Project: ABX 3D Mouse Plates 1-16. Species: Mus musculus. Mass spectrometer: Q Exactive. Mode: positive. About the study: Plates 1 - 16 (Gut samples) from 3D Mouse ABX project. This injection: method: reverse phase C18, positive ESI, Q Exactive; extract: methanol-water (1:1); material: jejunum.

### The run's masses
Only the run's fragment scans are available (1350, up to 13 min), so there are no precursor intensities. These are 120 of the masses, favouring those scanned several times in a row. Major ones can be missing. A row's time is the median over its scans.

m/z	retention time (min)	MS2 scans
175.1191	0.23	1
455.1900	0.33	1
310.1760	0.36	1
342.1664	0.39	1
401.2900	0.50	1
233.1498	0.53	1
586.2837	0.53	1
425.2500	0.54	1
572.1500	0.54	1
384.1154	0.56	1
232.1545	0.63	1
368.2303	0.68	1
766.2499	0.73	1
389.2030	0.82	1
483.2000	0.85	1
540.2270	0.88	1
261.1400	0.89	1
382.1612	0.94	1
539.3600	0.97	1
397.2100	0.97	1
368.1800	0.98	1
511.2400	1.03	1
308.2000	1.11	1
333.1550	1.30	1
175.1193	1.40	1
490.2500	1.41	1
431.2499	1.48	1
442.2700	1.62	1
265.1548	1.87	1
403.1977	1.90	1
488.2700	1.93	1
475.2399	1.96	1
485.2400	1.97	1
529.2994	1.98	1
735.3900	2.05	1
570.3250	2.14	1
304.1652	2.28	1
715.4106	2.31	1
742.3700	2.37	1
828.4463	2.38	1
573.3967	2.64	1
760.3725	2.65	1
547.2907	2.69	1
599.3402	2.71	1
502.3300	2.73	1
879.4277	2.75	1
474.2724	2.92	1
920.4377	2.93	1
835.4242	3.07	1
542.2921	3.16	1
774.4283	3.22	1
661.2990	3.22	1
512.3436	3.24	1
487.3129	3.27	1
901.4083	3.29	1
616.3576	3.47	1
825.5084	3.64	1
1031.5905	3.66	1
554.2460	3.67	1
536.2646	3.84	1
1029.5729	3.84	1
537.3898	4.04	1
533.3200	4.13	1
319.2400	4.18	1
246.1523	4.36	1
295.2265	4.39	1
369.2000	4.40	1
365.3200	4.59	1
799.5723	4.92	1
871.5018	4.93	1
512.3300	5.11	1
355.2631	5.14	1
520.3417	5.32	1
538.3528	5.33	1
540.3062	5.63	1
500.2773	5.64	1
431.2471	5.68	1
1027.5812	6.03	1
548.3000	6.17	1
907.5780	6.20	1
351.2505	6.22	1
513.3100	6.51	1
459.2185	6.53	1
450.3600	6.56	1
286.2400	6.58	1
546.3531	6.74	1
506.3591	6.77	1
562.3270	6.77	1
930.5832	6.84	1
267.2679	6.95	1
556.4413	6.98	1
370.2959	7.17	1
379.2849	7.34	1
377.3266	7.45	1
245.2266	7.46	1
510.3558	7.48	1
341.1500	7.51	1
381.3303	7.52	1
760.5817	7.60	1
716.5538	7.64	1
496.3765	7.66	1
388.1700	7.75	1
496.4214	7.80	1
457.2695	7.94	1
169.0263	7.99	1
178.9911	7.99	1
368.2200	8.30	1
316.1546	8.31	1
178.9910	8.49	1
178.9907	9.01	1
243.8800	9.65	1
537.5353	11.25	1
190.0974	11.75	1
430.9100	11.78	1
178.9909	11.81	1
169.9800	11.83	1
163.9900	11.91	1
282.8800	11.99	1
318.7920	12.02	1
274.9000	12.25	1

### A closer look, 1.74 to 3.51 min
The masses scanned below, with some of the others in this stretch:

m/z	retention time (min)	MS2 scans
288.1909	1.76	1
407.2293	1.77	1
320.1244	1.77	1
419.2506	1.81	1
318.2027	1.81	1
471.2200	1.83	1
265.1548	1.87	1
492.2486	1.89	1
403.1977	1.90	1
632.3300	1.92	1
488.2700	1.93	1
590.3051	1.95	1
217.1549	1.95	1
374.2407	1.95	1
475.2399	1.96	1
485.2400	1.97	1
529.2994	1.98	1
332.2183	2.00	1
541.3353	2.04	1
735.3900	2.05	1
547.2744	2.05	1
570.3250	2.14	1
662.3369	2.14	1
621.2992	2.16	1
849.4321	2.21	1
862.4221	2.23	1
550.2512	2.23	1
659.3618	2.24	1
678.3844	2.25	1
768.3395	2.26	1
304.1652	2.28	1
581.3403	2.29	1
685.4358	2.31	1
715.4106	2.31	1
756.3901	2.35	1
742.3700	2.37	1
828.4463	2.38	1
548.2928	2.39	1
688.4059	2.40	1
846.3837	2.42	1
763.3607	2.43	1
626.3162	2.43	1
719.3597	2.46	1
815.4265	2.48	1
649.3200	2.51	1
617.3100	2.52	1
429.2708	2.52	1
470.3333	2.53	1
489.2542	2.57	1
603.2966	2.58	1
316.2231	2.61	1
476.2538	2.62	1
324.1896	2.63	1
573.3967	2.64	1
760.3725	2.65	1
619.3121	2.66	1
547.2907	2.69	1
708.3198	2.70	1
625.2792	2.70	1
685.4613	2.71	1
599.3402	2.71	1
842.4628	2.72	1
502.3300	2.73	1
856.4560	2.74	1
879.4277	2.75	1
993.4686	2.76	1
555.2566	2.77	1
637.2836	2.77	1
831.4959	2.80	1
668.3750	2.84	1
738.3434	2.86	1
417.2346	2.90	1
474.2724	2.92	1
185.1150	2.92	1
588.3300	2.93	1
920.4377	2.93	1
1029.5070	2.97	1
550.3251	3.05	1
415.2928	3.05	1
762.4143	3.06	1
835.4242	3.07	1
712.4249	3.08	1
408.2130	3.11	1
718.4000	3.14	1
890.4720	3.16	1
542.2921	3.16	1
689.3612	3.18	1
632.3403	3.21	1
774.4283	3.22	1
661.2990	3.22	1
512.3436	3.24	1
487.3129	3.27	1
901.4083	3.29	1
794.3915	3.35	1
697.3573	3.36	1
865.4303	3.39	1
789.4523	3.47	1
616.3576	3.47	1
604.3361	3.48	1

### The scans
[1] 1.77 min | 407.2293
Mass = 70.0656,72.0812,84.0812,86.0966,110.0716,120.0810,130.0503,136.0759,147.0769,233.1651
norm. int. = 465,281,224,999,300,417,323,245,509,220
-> [M+H]+ of C20H30N4O5; a weak lead is Leu-Phe-Gln, CC(C)CC(N)C(=O)NC(Cc1ccccc1)C(=O)NC(CCC(N)=O)C(=O)O or something close to it. (p = 0.53).
Peak assignments:
233.1651: C14H21N2O+
147.0769: C5H11N2O3+
136.0759: C8H10NO+
130.0503: C5H8NO3+
120.0810: C8H10N+
110.0716: C5H8N3+
86.0966: C5H12N+
84.0812: C5H10N+
72.0812: C4H10N+
70.0656: C4H8N+
Candidates for C20H30N4O5 [M+H]+, with the chance of each:
Leu-Phe-Gln, CC(C)CC(N)C(=O)NC(Cc1ccccc1)C(=O)NC(CCC(N)=O)C(=O)O: 21%
Ile-Phe-Gln, CCC(C)C(N)C(=O)NC(Cc1ccccc1)C(=O)NC(CCC(N)=O)C(=O)O: 18%
none of these: 61%

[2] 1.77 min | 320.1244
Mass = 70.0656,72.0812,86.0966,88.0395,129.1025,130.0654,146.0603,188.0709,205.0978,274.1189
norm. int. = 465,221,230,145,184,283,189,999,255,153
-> Likely aspartyltryptophan, NC(CC(=O)O)C(=O)NC(Cc1c[nH]c2ccccc12)C(=O)O or a close isomer (C15H17N3O5, [M+H]+). (p = 0.72). Likely class: Carboxylic acids and derivatives.
Peak assignments:
274.1189: C14H16N3O3+ (CH2O2 lost)
205.0978: C11H13N2O2+
188.0709: C11H10NO2+
146.0603: C9H8NO+
130.0654: C9H8N+
88.0395: C3H6NO2+
86.0966: C5H12N+
72.0812: C4H10N+
70.0656: C4H8N+

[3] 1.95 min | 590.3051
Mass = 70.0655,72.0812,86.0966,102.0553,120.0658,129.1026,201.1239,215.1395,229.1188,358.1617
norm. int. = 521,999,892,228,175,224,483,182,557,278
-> Small ions: 120.0658 C4H10NO3+, 102.0553 C4H8NO2+, 86.0966 C5H12N+, 72.0812 C4H10N+, 70.0655 C4H8N+.

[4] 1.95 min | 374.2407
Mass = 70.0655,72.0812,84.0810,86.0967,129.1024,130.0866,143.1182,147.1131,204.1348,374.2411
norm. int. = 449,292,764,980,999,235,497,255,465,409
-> C16H32N5O5+; most likely C16H31N5O5 as [M+H]+. No structure assigned. (p = 0.70).
Peak assignments:
374.2411: C16H32N5O5+ (precursor)
204.1348: C8H18N3O3+
147.1131: C6H15N2O2+
143.1182: C7H15N2O+
130.0866: C6H12NO2+
86.0967: C5H12N+
84.0810: C5H10N+
72.0812: C4H10N+
70.0655: C4H8N+

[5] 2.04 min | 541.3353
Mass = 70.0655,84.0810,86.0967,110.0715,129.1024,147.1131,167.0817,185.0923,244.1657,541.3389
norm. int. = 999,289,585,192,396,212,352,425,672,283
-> Ion formula probably C25H45N6O7+. (p = 0.88).
Peak assignments:
541.3389: C25H45N6O7+ (precursor)
244.1657: C11H22N3O3+
185.0923: C8H13N2O3+
167.0817: C8H11N2O2+
147.1131: C6H15N2O2+
110.0715: C5H8N3+
86.0967: C5H12N+
84.0810: C5H10N+
70.0655: C4H8N+

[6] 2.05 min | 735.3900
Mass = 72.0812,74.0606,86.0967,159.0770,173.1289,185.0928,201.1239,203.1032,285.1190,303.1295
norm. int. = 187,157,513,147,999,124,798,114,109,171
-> Small ions: 173.1289 C8H17N2O2+, 159.0770 C6H11N2O3+, 86.0967 C5H12N+, 74.0606 C3H8NO+, 72.0812 C4H10N+.

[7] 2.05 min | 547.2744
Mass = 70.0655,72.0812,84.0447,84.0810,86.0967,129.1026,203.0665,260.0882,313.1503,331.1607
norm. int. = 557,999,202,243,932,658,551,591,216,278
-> Small ions: 86.0967 C5H12N+, 84.0810 C5H10N+, 84.0447 C4H6NO+, 72.0812 C4H10N+, 70.0655 C4H8N+.

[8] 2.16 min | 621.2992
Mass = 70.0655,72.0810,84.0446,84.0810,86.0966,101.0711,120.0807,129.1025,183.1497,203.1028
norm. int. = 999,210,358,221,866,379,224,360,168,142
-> Small ions: 120.0807 C8H10N+, 101.0711 C4H9N2O+, 86.0966 C5H12N+, 84.0810 C5H10N+, 84.0446 C4H6NO+, 72.0810 C4H10N+, 70.0655 C4H8N+.

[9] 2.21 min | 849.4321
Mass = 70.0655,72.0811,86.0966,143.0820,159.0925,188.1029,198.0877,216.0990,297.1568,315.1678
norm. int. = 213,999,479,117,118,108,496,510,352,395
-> Small ions: 159.0925 C10H11N2+, 143.0820 C6H11N2O2+, 86.0966 C5H12N+, 72.0811 C4H10N+, 70.0655 C4H8N+.

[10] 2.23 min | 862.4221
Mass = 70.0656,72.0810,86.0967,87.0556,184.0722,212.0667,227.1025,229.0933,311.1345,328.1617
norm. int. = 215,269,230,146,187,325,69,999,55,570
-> Small ions: 87.0556 C3H7N2O+, 86.0967 C5H12N+, 72.0810 C4H10N+, 70.0656 C4H8N+.

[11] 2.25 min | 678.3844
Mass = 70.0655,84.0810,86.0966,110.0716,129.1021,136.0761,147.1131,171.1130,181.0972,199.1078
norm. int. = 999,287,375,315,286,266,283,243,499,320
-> Small ions: 171.1130 C8H15N2O2+, 147.1131 C6H15N2O2+, 136.0761 C8H10NO+, 110.0716 C5H8N3+, 86.0966 C5H12N+, 84.0810 C5H10N+, 70.0655 C4H8N+.

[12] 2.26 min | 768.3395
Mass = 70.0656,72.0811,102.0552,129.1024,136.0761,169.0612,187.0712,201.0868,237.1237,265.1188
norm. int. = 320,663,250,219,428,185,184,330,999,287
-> C33H50N7O14+; most likely C33H49N7O14 as [M+H]+. No structure assigned. (p = 0.87).
Peak assignments:
237.1237: C12H17N2O3+
201.0868: C8H13N2O4+
187.0712: C7H11N2O4+
169.0612: C7H9N2O3+
136.0761: C8H10NO+
102.0552: C4H8NO2+
72.0811: C4H10N+
70.0656: C4H8N+
Candidates for C33H49N7O14 [M+H]+, with the chance of each:
CC(NC(=O)C(CCC(=O)O)NC(=O)C(NC(=O)CNC(=O)C(CCC(=O)O)NC(=O)C(Cc1ccc(O)cc1)NC(=O)C(N)C(C)O)C(C)C)C(=O)O (in silico): 17%
none of these: 83%

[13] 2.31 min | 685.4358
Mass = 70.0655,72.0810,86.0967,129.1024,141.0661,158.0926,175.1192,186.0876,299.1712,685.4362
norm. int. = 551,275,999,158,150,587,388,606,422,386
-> C30H57N10O8+; most likely C30H56N10O8 as [M+H]+. No structure assigned. (p = 0.79).
Peak assignments:
685.4362: C30H57N10O8+ (precursor)
186.0876: C7H12N3O3+
175.1192: C6H15N4O2+
158.0926: C6H12N3O2+
141.0661: C6H9N2O2+
86.0967: C5H12N+
72.0810: C4H10N+
70.0655: C4H8N+

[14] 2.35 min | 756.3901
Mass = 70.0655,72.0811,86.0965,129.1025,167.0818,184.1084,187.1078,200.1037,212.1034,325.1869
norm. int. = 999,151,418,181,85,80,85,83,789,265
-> Small ions: 167.0818 C8H11N2O2+, 86.0965 C5H12N+, 72.0811 C4H10N+, 70.0655 C4H8N+.

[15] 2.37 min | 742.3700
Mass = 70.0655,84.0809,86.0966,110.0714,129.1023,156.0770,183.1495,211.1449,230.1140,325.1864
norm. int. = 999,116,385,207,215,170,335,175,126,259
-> C31H52N9O12+; most likely C31H51N9O12 as [M+H]+. No structure assigned. This scan alone may not settle the call. (p = 0.74).
Peak assignments:
230.1140: C9H16N3O4+
211.1449: C11H19N2O2+
183.1495: C10H19N2O+
156.0770: C6H10N3O2+
110.0714: C5H8N3+
86.0966: C5H12N+
84.0809: C5H10N+
70.0655: C4H8N+

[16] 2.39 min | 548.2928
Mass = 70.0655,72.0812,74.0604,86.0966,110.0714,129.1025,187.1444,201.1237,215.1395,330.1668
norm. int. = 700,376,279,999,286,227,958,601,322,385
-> Small ions: 110.0714 C5H8N3+, 86.0966 C5H12N+, 74.0604 C3H8NO+, 72.0812 C4H10N+, 70.0655 C4H8N+.

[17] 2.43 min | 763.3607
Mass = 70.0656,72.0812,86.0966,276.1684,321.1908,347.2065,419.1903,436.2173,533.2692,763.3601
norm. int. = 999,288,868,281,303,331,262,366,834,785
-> Small ions: 86.0966 C5H12N+, 72.0812 C4H10N+, 70.0656 C4H8N+.

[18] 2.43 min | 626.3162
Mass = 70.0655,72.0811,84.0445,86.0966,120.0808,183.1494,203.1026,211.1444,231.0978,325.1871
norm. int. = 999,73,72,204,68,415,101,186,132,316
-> Small ions: 120.0808 C8H10N+, 86.0966 C5H12N+, 84.0445 C4H6NO+, 72.0811 C4H10N+, 70.0655 C4H8N+.

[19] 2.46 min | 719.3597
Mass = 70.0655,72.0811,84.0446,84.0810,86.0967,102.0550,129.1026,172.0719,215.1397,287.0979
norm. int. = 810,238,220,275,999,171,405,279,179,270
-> Ion formula probably C29H51N8O13+. (p = 0.69).
Peak assignments:
215.1397: C10H19N2O3+
172.0719: C6H10N3O3+
102.0550: C4H8NO2+
86.0967: C5H12N+
84.0810: C5H10N+
84.0446: C4H6NO+
72.0811: C4H10N+
70.0655: C4H8N+

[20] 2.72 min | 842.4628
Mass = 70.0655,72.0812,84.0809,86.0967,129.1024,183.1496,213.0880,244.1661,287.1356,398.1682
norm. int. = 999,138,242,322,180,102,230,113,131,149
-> C37H64N9O13+; most likely C37H63N9O13 as [M+H]+. No structure assigned. (p = 0.76).
Peak assignments:
244.1661: C11H22N3O3+
183.1496: C10H19N2O+
86.0967: C5H12N+
84.0809: C5H10N+
72.0812: C4H10N+
70.0655: C4H8N+
Candidates for C37H63N9O13 [M+H]+, with the chance of each:
CC(C)CC(N)C(=O)NC(CCC(=O)O)C(=O)NC(CC(=O)O)C(=O)NCC(=O)N1CCCC1C(=O)NC(CCCCN)C(=O)NC(C)C(=O)NC(CC(C)C)C(=O)O: 44%
none of these: 56%

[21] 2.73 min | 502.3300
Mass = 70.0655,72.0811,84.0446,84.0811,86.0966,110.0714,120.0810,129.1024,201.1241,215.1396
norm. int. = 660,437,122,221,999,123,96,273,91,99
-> Small ions: 120.0810 C8H10N+, 110.0714 C5H8N3+, 86.0966 C5H12N+, 84.0811 C5H10N+, 84.0446 C4H6NO+, 72.0811 C4H10N+, 70.0655 C4H8N+.

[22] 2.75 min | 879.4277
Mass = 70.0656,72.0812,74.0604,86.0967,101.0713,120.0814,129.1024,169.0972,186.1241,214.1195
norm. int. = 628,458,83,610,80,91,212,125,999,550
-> Ion formula probably C39H60N9O14+. What was isolated is the M+1 isotope of that ion. (p = 0.64)

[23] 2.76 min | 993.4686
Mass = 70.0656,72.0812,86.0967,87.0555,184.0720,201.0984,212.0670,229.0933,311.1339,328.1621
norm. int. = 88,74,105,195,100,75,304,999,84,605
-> Small ions: 87.0555 C3H7N2O+, 86.0967 C5H12N+, 72.0812 C4H10N+, 70.0656 C4H8N+.

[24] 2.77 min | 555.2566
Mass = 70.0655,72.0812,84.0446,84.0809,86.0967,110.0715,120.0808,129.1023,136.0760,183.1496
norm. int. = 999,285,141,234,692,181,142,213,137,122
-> Small ions: 136.0760 C8H10NO+, 120.0808 C8H10N+, 110.0715 C5H8N3+, 86.0967 C5H12N+, 84.0809 C5H10N+, 84.0446 C4H6NO+, 72.0812 C4H10N+, 70.0655 C4H8N+. Ranked ion formulas (unconfirmed): C26H39N2O11+, score 0.09.

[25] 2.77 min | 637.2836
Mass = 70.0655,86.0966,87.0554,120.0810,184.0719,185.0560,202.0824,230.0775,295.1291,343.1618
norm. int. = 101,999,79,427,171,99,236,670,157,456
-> C28H41N6O11+; most likely C28H40N6O11 as [M+H]+. No structure assigned. (p = 0.82).
Peak assignments:
295.1291: C14H19N2O5+
230.0775: C8H12N3O5+
202.0824: C7H12N3O4+
185.0560: C7H9N2O4+
184.0719: C7H10N3O3+
120.0810: C8H10N+
87.0554: C3H7N2O+
86.0966: C5H12N+
70.0655: C4H8N+
Candidates for C28H40N6O11 [M+H]+, with the chance of each:
CCC(C)C(NC(=O)C(CC(=O)O)NC(=O)C(N)CC(N)=O)C(=O)NC(Cc1ccccc1)C(=O)NC(CCC(=O)O)C(=O)O (in silico): 15%
none of these: 85%

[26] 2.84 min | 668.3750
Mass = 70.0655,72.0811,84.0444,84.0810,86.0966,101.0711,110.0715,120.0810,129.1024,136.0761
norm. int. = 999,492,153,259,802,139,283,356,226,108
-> Small ions: 136.0761 C8H10NO+, 120.0810 C8H10N+, 110.0715 C5H8N3+, 101.0711 C4H9N2O+, 86.0966 C5H12N+, 84.0810 C5H10N+, 84.0444 C4H6NO+, 72.0811 C4H10N+, 70.0655 C4H8N+.

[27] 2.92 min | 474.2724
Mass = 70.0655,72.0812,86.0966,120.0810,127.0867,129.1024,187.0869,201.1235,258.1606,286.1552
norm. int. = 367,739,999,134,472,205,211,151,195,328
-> Small ions: 127.0867 C6H11N2O+, 120.0810 C8H10N+, 86.0966 C5H12N+, 72.0812 C4H10N+, 70.0655 C4H8N+.

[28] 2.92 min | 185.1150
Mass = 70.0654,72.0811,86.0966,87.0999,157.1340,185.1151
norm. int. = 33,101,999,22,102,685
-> No annotation.

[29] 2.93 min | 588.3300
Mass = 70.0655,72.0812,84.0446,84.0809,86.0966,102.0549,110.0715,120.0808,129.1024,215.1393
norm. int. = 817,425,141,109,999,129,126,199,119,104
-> Small ions: 120.0808 C8H10N+, 110.0715 C5H8N3+, 102.0549 C4H8NO2+, 86.0966 C5H12N+, 84.0809 C5H10N+, 84.0446 C4H6NO+, 72.0812 C4H10N+, 70.0655 C4H8N+.

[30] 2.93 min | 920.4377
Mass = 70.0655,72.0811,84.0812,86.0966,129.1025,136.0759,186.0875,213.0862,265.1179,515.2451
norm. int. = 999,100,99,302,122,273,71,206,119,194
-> C41H62N9O15+; most likely C41H61N9O15 as [M+H]+. No structure assigned. (p = 0.86).
Peak assignments:
265.1179: C13H17N2O4+
213.0862: C7H11N5O3+•
186.0875: C7H12N3O3+
136.0759: C8H10NO+
86.0966: C5H12N+
84.0812: C5H10N+
72.0811: C4H10N+
70.0655: C4H8N+

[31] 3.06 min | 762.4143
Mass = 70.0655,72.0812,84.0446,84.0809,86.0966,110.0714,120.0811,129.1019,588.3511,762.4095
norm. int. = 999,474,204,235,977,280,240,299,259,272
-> Small ions: 120.0811 C8H10N+, 110.0714 C5H8N3+, 86.0966 C5H12N+, 84.0809 C5H10N+, 84.0446 C4H6NO+, 72.0812 C4H10N+, 70.0655 C4H8N+.

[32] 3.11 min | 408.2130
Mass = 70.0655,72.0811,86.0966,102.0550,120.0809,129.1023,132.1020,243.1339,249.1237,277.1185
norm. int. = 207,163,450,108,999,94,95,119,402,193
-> C20H30N3O6+; most likely C20H29N3O6 as [M+H]+. No structure assigned. (p = 0.96).
Peak assignments:
277.1185: C14H17N2O4+
249.1237: C13H17N2O3+
243.1339: C11H19N2O4+
132.1020: C6H14NO2+
120.0809: C8H10N+
102.0550: C4H8NO2+
86.0966: C5H12N+
72.0811: C4H10N+
70.0655: C4H8N+
Candidates for C20H29N3O6 [M+H]+, with the chance of each:
Glu-Phe-Ile, CCC(C)C(NC(=O)C(Cc1ccccc1)NC(=O)C(N)CCC(=O)O)C(=O)O: 10%
Glu-Ile-Phe, CCC(C)C(NC(=O)C(N)CCC(=O)O)C(=O)NC(Cc1ccccc1)C(=O)O: 7%
none of these: 83%

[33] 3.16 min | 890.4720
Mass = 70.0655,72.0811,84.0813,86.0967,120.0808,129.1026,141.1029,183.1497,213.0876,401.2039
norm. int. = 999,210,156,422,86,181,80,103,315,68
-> Small ions: 141.1029 C7H13N2O+, 120.0808 C8H10N+, 86.0967 C5H12N+, 84.0813 C5H10N+, 72.0811 C4H10N+, 70.0655 C4H8N+.

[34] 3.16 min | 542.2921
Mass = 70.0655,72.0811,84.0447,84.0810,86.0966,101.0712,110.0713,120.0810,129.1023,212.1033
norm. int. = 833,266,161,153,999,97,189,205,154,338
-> Small ions: 120.0810 C8H10N+, 110.0713 C5H8N3+, 101.0712 C4H9N2O+, 86.0966 C5H12N+, 84.0810 C5H10N+, 84.0447 C4H6NO+, 72.0811 C4H10N+, 70.0655 C4H8N+.

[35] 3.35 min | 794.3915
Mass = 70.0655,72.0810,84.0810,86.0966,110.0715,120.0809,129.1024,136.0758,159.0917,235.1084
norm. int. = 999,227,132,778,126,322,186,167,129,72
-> Small ions: 159.0917 C10H11N2+, 136.0758 C8H10NO+, 120.0809 C8H10N+, 110.0715 C5H8N3+, 86.0966 C5H12N+, 84.0810 C5H10N+, 72.0810 C4H10N+, 70.0655 C4H8N+.

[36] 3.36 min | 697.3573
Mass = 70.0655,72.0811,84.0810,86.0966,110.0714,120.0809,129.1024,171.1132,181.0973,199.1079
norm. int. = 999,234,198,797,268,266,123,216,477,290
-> C35H49N6O9+; most likely C35H48N6O9 as [M+H]+. No structure assigned. This scan alone may not settle the call. (p = 0.81).
Peak assignments:
199.1079: C9H15N2O3+
181.0973: C9H13N2O2+
171.1132: C8H15N2O2+
120.0809: C8H10N+
110.0714: C5H8N3+
86.0966: C5H12N+
84.0810: C5H10N+
72.0811: C4H10N+
70.0655: C4H8N+
Candidates for C35H48N6O9 [M+H]+, with the chance of each:
CCC(C)C(NC(=O)C(NC(=O)C1CCCN1C(=O)C(Cc1ccccc1)NC(=O)CN)C(C)O)C(=O)NC(Cc1ccc(O)cc1)C(=O)O (in silico): 15%
none of these: 85%

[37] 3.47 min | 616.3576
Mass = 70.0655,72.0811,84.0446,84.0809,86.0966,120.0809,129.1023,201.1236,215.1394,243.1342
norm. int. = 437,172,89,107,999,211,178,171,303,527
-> Small ions: 120.0809 C8H10N+, 86.0966 C5H12N+, 84.0809 C5H10N+, 84.0446 C4H6NO+, 72.0811 C4H10N+, 70.0655 C4H8N+.

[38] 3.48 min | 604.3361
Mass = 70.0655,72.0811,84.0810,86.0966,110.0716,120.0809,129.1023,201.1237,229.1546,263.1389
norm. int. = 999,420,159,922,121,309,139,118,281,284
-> Small ions: 120.0809 C8H10N+, 110.0716 C5H8N3+, 86.0966 C5H12N+, 84.0810 C5H10N+, 72.0811 C4H10N+, 70.0655 C4H8N+.

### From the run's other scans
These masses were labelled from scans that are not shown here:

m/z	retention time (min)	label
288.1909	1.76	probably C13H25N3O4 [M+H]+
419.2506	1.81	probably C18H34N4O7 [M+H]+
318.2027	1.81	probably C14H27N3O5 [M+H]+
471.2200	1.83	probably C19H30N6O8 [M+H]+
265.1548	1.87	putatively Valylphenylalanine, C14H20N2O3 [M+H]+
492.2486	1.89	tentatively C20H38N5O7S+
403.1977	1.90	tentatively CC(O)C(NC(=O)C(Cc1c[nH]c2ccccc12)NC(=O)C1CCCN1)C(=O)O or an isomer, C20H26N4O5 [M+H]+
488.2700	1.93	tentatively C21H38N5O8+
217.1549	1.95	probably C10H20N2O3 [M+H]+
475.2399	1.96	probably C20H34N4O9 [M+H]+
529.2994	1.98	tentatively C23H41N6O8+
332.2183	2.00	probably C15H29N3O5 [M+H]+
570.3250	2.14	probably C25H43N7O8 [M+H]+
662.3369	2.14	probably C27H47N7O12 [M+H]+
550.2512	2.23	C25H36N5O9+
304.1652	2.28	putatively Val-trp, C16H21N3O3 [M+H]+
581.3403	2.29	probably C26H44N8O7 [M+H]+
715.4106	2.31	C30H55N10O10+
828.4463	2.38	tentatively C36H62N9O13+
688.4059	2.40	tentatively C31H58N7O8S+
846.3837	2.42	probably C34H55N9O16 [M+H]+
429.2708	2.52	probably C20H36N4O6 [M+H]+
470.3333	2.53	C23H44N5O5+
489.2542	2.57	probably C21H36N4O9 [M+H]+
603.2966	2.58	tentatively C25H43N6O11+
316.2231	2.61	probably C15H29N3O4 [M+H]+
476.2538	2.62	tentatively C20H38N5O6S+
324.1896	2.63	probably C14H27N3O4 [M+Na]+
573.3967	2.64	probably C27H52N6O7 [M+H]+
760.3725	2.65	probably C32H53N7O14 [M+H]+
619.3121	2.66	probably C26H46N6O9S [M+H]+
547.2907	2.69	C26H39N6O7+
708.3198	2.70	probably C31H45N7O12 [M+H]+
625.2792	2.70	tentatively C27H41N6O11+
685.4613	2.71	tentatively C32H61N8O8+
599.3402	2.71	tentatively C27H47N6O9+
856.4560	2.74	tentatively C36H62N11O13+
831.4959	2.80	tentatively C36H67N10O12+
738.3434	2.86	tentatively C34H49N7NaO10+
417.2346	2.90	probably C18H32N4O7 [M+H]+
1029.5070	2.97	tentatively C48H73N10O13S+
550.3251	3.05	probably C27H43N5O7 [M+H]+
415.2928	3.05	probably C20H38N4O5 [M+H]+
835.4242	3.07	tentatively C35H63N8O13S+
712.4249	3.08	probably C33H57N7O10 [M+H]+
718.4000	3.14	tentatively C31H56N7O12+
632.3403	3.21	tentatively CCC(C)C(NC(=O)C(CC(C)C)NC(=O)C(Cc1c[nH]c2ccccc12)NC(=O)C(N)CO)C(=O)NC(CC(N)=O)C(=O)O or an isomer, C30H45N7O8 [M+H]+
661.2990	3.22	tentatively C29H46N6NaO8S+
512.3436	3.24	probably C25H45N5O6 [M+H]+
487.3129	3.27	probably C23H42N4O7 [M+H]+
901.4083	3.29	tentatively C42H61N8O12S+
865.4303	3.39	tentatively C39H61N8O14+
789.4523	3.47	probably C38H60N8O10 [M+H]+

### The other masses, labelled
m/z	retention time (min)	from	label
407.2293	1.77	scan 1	tentatively Leu-Phe-Gln or an isomer, C20H30N4O5 [M+H]+
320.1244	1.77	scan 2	likely aspartyltryptophan or an isomer, C15H17N3O5 [M+H]+
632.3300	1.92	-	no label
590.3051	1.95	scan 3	no label
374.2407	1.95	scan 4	probably C16H31N5O5 [M+H]+
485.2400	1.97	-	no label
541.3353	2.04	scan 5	tentatively C25H45N6O7+
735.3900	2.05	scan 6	no label
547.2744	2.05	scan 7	no label
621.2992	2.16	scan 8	no label
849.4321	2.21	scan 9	no label
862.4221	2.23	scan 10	no label
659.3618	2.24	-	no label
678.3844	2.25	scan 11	no label
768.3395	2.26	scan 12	probably C33H49N7O14 [M+H]+
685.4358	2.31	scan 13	probably C30H56N10O8 [M+H]+
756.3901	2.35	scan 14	no label
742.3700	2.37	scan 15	probably C31H51N9O12 [M+H]+
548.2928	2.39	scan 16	no label
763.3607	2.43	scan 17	no label
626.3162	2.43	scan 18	no label
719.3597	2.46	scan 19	tentatively C29H51N8O13+
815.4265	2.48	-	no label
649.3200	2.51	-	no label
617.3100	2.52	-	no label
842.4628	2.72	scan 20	probably C37H63N9O13 [M+H]+
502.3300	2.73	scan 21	no label
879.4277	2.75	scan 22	perhaps an isotope peak of C39H60N9O14+
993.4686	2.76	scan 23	no label
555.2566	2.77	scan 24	no label
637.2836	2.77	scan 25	probably C28H40N6O11 [M+H]+
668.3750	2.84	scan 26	no label
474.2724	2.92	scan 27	no label
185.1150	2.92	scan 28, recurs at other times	no label (perhaps background, or a peak's tail)
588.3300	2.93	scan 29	no label
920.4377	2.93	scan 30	probably C41H61N9O15 [M+H]+
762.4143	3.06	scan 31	no label
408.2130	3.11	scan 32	probably C20H29N3O6 [M+H]+
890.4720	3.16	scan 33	no label
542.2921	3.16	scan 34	no label
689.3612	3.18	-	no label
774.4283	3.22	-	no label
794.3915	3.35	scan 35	no label
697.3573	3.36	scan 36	probably C35H48N6O9 [M+H]+
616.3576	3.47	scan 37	no label
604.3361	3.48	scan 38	no label